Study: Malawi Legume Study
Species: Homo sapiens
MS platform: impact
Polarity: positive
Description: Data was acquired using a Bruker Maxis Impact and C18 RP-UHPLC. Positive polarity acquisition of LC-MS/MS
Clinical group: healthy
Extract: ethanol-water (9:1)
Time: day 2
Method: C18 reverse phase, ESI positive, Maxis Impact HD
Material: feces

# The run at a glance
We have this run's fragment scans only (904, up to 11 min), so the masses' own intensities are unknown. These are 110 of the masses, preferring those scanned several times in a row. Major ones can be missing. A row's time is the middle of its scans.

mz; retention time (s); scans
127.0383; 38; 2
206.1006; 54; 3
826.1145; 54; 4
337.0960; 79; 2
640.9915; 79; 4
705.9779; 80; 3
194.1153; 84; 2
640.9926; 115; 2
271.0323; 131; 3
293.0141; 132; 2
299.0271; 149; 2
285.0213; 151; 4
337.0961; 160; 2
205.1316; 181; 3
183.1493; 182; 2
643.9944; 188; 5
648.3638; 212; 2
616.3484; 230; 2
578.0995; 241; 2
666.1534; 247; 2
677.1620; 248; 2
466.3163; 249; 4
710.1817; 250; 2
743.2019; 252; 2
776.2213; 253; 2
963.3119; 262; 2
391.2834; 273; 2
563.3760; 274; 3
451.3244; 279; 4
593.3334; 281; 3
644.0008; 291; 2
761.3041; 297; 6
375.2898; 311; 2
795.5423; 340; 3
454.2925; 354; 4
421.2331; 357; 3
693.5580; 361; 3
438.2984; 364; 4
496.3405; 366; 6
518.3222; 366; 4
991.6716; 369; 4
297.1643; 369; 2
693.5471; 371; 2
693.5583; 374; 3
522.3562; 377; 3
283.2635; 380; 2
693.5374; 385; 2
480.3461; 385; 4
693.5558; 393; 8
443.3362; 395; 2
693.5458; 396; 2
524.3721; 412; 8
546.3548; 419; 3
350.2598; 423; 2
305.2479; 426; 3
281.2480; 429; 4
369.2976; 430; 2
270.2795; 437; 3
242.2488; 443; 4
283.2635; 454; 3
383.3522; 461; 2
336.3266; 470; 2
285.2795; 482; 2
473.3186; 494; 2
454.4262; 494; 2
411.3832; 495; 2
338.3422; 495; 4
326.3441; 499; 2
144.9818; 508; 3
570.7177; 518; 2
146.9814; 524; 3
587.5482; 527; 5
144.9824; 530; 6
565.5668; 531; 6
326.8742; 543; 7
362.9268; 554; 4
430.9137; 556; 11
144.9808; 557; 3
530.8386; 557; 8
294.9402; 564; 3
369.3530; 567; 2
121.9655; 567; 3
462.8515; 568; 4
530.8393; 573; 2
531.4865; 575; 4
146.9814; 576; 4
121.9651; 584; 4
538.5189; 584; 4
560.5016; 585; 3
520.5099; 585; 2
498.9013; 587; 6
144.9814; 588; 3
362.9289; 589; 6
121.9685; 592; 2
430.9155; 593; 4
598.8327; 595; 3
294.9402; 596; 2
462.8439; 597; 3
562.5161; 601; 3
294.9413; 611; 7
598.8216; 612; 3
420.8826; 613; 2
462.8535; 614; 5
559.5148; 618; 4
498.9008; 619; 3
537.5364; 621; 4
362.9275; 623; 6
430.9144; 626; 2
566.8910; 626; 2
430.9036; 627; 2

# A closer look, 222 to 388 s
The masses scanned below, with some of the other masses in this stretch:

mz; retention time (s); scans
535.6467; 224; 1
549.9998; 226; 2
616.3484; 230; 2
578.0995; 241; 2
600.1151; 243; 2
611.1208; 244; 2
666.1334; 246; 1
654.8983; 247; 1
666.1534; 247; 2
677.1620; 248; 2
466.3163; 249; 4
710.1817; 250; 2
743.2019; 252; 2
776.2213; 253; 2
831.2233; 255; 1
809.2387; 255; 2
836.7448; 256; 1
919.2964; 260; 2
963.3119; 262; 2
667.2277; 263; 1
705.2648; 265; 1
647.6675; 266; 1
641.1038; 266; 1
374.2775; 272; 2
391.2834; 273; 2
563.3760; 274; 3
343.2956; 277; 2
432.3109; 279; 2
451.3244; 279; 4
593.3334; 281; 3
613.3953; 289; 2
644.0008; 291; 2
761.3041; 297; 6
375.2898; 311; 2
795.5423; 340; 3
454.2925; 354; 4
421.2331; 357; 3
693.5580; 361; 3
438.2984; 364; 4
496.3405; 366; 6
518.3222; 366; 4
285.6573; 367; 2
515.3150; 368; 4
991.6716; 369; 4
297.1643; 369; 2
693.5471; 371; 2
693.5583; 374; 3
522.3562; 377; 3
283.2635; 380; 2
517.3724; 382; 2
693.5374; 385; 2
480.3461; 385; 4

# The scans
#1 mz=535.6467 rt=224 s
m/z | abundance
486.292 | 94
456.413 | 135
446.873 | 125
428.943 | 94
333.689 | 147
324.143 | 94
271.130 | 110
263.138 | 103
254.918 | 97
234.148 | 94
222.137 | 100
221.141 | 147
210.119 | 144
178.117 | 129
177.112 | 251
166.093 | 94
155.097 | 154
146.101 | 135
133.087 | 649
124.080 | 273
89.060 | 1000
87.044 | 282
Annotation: Low-mass fragments fit 89.060 C4H9O2+, 87.044 C4H7O2+. Possible markers: 89.060 (polyethylene glycol unit).

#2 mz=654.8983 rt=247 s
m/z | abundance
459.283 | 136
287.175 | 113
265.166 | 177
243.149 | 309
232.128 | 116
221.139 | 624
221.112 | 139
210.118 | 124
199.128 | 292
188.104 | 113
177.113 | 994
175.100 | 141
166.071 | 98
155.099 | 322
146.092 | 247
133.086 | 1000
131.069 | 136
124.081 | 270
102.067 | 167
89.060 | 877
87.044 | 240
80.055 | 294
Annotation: Low-mass fragments fit 89.060 C4H9O2+, 87.044 C4H7O2+. Possible markers: 89.060 (polyethylene glycol unit).

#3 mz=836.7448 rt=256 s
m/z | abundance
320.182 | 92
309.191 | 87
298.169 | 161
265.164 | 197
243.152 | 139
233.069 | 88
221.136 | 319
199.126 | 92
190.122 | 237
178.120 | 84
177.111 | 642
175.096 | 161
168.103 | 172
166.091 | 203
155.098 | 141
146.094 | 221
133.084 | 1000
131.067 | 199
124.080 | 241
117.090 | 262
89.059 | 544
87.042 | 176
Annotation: Low-mass fragments fit 168.103 C9H14NO2+, 89.059 C4H9O2+. Possible markers: 89.059 (polyethylene glycol unit).

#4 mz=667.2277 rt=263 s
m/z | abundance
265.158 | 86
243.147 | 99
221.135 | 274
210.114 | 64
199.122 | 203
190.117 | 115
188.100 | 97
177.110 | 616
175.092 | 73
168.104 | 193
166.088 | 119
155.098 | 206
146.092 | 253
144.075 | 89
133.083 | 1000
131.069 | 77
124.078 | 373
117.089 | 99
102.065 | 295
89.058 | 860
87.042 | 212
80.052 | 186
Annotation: Low-mass fragments fit 146.092 C5H12N3O2+, 102.065 C3H8N3O+.

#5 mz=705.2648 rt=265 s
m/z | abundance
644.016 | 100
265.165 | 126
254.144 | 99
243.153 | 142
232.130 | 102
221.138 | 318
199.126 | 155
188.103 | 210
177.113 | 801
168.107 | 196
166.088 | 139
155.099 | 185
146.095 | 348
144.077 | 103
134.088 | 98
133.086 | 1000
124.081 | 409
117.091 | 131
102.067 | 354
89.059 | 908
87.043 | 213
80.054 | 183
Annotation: Formula candidates: C35H40F3N2O10+, score 0.86. Top candidate: [M+H]+ of C35H39F3N2O10. Under C35H40F3N2O10+: assigned product ions: 265.165 C12H25O6+, 232.130 C12H17F3N+, 166.088 C6H13FNO3+, 117.091 C6H13O2+, 87.043 C4H7O2+.

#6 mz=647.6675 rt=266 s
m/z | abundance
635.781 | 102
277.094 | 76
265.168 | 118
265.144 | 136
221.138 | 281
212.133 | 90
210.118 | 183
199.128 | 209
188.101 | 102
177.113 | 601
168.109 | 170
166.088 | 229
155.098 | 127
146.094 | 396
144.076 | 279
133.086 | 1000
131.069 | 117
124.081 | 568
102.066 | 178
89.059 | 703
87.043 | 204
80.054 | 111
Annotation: Low-mass fragments fit 89.059 C4H9O2+, 87.043 C4H7O2+. Possible markers: 89.059 (polyethylene glycol unit).

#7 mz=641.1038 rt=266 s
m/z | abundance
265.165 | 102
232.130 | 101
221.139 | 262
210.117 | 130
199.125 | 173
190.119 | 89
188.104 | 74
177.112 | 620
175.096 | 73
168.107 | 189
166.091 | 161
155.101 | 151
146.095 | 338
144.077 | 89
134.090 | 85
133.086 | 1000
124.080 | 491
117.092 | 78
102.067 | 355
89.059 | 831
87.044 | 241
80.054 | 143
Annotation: Low-mass fragments fit 89.059 C4H9O2+, 87.044 C4H7O2+. Possible markers: 89.059 (polyethylene glycol unit).

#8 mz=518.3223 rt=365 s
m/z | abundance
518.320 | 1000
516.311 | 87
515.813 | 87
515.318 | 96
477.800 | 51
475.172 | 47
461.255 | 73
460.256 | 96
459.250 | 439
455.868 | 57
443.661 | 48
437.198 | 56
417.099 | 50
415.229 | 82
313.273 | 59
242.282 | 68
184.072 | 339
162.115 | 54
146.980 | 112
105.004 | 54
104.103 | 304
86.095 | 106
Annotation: Likely the lipid LPC 16:0 (C24H50NO7P, [M+Na]+).

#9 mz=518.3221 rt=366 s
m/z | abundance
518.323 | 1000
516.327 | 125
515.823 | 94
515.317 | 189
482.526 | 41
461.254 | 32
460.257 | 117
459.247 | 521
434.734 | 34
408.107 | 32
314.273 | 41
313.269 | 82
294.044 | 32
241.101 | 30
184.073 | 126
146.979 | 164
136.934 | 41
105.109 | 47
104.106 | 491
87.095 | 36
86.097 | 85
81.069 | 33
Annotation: Likely the lipid LPC 16:0 (C24H50NO7P, [M+Na]+).
Assigned peaks: m/z 81.069 C6H9+ | m/z 86.097 C5H12N+ | m/z 104.106 C5H14NO+ | m/z 459.247 C21H41NaO7P+ (C3H9N lost) | m/z 518.323 precursor

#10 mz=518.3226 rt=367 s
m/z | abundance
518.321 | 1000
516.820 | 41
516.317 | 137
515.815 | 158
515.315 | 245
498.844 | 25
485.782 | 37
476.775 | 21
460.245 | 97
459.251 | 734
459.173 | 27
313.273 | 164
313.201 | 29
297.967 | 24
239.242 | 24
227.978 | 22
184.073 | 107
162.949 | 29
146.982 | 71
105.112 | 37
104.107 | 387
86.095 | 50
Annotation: Tentatively the lipid LPC 16:0 (C24H50NO7P, [M+Na]+).
Assigned peaks: m/z 104.107 C5H14NO+ | m/z 146.982 C2H5NaO4P+ | m/z 313.273 C19H37O3+ | m/z 459.251 C21H41NaO7P+ (C3H9N lost) | m/z 460.245 C20H40NNaO7P+ (C4H10 lost)

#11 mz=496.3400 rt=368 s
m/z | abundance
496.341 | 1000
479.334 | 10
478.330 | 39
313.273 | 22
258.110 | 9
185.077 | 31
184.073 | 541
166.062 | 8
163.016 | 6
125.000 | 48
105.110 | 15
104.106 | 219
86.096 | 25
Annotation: Elutes with scan 8, and the two masses fit one molecule, C24H50NO7P, as [M+Na]+ there and [M+H]+ here. Level 3: LPC 16:0 | C24H50NO7P | [M+H]+. Branching and the place of the chain on the backbone are not determined.
Assigned peaks: m/z 86.096 C5H12N+ | m/z 104.106 C5H14NO+ | m/z 125.000 C2H6O4P+ | m/z 184.073 C5H15NO4P+ | m/z 313.273 C19H37O3+ | m/z 478.330 C24H49NO6P+ (H2O lost) | m/z 496.341 precursor

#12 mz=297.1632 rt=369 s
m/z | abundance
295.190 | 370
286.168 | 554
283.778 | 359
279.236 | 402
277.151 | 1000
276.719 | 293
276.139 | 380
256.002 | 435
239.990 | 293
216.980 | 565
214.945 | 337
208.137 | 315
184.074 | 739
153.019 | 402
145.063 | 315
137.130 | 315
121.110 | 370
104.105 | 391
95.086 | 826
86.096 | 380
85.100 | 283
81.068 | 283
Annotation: Low-mass fragments fit 95.086 C7H11+, 86.096 C5H12N+, 85.100 C6H13+.

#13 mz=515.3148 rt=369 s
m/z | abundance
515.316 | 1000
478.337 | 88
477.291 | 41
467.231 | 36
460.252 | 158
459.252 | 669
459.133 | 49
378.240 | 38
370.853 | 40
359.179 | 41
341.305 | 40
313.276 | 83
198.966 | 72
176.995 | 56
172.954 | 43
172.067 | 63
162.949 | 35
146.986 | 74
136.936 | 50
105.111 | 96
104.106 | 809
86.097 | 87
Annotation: Neutral losses: C4H8 to 459.252. Low-mass fragments fit 104.106 C5H14NO+, 86.097 C5H12N+. Possible markers: 104.106 (choline). Formula candidates: C26H47N2O6S+, score 0.14.

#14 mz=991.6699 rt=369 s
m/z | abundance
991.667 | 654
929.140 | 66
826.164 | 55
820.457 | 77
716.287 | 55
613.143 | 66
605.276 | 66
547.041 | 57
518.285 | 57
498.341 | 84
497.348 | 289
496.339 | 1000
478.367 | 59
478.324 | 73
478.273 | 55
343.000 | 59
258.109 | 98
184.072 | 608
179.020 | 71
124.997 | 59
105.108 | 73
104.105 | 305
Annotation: Elutes with scan 8, and the two masses fit one molecule, C24H50NO7P, as [M+Na]+ there and [2M+H]+ here. So this ion is probably C48H101N2O14P2+.
Assigned peaks: m/z 179.020 C4H8N2O4P+ | m/z 258.109 C8H21NO6P+ | m/z 991.667 precursor

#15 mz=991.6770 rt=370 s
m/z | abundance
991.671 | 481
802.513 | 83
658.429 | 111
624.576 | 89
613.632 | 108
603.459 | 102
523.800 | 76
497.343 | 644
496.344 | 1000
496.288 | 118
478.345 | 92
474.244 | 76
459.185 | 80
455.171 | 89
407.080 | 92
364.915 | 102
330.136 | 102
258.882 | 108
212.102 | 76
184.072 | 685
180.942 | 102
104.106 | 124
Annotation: Comes out with scan 8, and the two masses fit one molecule, C24H50NO7P, as [M+Na]+ there and [2M+H]+ here. That would make the ion C48H101N2O14P2+.
Assigned peaks: m/z 104.106 C5H14NO+ | m/z 184.072 C5H15NO4P+ | m/z 613.632 C43H81O+ | m/z 658.429 C31H65NO11P+ | m/z 991.671 precursor

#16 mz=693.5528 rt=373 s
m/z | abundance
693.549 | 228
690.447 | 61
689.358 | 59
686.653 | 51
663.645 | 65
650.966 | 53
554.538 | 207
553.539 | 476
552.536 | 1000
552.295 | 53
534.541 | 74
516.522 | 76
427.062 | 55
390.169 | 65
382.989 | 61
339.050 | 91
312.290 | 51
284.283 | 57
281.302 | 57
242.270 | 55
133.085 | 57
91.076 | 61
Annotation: Neutral losses: C2H8NO4P to 552.536. Low-mass fragments fit 91.076 C4H11O2+.

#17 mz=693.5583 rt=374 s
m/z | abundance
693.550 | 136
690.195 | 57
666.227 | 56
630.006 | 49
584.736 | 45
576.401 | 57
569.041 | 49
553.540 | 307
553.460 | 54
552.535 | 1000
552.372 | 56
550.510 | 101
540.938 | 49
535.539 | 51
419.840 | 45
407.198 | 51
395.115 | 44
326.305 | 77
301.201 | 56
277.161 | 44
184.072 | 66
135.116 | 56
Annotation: Best ion formula, uncertain: C37H78N2O7P+. A better scan would help confirm this.
Assigned peaks: m/z 135.116 C10H15+ | m/z 326.305 C20H40NO2+ | m/z 552.535 C35H70NO3+ | m/z 553.460 C30H66O6P+ | m/z 693.550 precursor

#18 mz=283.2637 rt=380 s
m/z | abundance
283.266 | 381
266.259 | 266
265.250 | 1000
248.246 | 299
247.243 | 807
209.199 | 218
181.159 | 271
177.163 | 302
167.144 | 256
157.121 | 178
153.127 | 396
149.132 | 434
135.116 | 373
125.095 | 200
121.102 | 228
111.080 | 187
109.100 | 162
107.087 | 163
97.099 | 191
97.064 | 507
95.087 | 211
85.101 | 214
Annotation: Ion formula C18H35O2+; adduct and structure open.
Assigned peaks: m/z 85.101 C6H13+ | m/z 97.064 C6H9O+ | m/z 107.087 C8H11+ | m/z 109.100 C8H13+ | m/z 111.080 C7H11O+ | m/z 121.102 C9H13+ | m/z 125.095 C8H13O+ | m/z 135.116 C10H15+ | m/z 149.132 C11H17+ | m/z 153.127 C10H17O+ | m/z 157.121 C9H17O2+ | m/z 167.144 C11H19O+ | m/z 181.159 C12H21O+ | m/z 247.243 C18H31+ (2 H2O lost) | m/z 283.266 precursor

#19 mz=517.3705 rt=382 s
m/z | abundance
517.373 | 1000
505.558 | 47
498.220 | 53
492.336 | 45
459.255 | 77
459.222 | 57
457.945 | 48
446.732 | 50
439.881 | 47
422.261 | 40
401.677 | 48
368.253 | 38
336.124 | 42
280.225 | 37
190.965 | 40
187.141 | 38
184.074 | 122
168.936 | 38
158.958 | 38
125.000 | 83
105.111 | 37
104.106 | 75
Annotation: Low-mass fragments fit 104.106 C5H14NO+. Possible markers: 104.106 (choline).

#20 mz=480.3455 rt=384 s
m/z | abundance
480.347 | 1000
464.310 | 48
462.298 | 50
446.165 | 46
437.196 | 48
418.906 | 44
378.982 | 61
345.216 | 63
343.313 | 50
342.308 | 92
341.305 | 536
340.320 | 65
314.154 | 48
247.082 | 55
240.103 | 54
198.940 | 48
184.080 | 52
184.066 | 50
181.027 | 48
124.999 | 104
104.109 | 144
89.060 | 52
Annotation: Tentatively the lipid LPC O-16:1 (C24H50NO6P, [M+H]+).
Assigned peaks: m/z 124.999 C2H6O4P+ | m/z 181.027 C5H10O5P+ | m/z 340.320 C21H42NO2+ | m/z 341.305 C21H41O3+ | m/z 480.347 precursor

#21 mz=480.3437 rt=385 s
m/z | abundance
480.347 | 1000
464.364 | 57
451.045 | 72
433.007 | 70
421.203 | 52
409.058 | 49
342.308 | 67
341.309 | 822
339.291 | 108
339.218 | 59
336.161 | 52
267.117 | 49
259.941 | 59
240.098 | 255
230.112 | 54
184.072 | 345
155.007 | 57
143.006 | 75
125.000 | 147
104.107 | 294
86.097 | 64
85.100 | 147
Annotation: Ion formula C24H51NO6P+; adduct and structure open.

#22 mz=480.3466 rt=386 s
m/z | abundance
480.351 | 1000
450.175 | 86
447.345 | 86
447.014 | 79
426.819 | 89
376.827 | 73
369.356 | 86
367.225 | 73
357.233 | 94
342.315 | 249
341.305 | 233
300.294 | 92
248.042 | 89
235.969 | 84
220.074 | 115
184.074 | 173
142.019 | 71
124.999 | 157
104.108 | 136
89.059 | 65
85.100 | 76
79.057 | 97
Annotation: Low-mass fragments fit 104.108 C5H14NO+, 89.059 C4H9O2+, 85.100 C6H13+. Possible markers: 104.108 (choline), 89.059 (polyethylene glycol unit). Formula candidates: C24H51NO6P+, score 0.20.

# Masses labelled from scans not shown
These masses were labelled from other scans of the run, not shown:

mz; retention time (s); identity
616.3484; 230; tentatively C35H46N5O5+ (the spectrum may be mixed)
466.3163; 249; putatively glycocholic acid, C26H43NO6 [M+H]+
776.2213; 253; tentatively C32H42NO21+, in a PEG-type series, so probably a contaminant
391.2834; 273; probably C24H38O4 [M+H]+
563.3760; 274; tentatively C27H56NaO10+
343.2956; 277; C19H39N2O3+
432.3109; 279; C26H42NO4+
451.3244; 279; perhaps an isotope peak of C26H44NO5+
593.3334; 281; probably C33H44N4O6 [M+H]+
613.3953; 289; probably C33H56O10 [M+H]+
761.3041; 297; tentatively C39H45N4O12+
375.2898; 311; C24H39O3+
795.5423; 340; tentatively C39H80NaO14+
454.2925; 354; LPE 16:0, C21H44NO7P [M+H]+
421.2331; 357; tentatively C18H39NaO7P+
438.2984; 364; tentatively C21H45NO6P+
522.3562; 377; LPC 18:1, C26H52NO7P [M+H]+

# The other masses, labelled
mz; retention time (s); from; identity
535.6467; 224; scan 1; not assigned
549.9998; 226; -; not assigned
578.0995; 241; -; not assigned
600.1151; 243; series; probably an ethoxylated polymer, one of a series with steps of C2H4O
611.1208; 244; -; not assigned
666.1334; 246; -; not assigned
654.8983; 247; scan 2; not assigned
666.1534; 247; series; probably an ethoxylated polymer, one of a series with steps of C2H4O
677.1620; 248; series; probably an ethoxylated polymer, one of a series with steps of C2H4O
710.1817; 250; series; probably an ethoxylated polymer, one of a series with steps of C2H4O
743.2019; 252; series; probably an ethoxylated polymer, one of a series with steps of C2H4O
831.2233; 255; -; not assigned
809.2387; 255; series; probably an ethoxylated polymer, one of a series with steps of C2H4O
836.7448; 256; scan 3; not assigned
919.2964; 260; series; probably an ethoxylated polymer, one of a series with steps of C2H4O
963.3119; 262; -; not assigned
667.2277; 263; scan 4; not assigned
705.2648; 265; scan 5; not assigned
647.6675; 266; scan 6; not assigned
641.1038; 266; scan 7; not assigned
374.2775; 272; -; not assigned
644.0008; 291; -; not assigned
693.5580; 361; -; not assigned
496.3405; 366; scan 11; LPC 16:0, C24H50NO7P [M+H]+
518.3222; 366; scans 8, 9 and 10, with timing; probably [M+Na]+ of the molecule that gives 496.3405 (LPC 16:0)
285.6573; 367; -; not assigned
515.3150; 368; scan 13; not assigned
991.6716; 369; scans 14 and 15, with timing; probably [2M+H]+ of the molecule that gives 496.3405 (LPC 16:0)
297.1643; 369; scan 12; not assigned
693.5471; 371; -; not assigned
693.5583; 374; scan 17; tentatively C37H78N2O7P+
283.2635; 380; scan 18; C18H35O2+
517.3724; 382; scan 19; not assigned
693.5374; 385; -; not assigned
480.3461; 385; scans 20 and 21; tentatively LPC O-16:1, C24H50NO6P [M+H]+

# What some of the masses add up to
- At 366 s, 3 masses probably come from one molecule, LPC 16:0 (C24H50NO7P): 496.3405 [M+H]+, 518.3222 [M+Na]+ and 991.6716 [2M+H]+.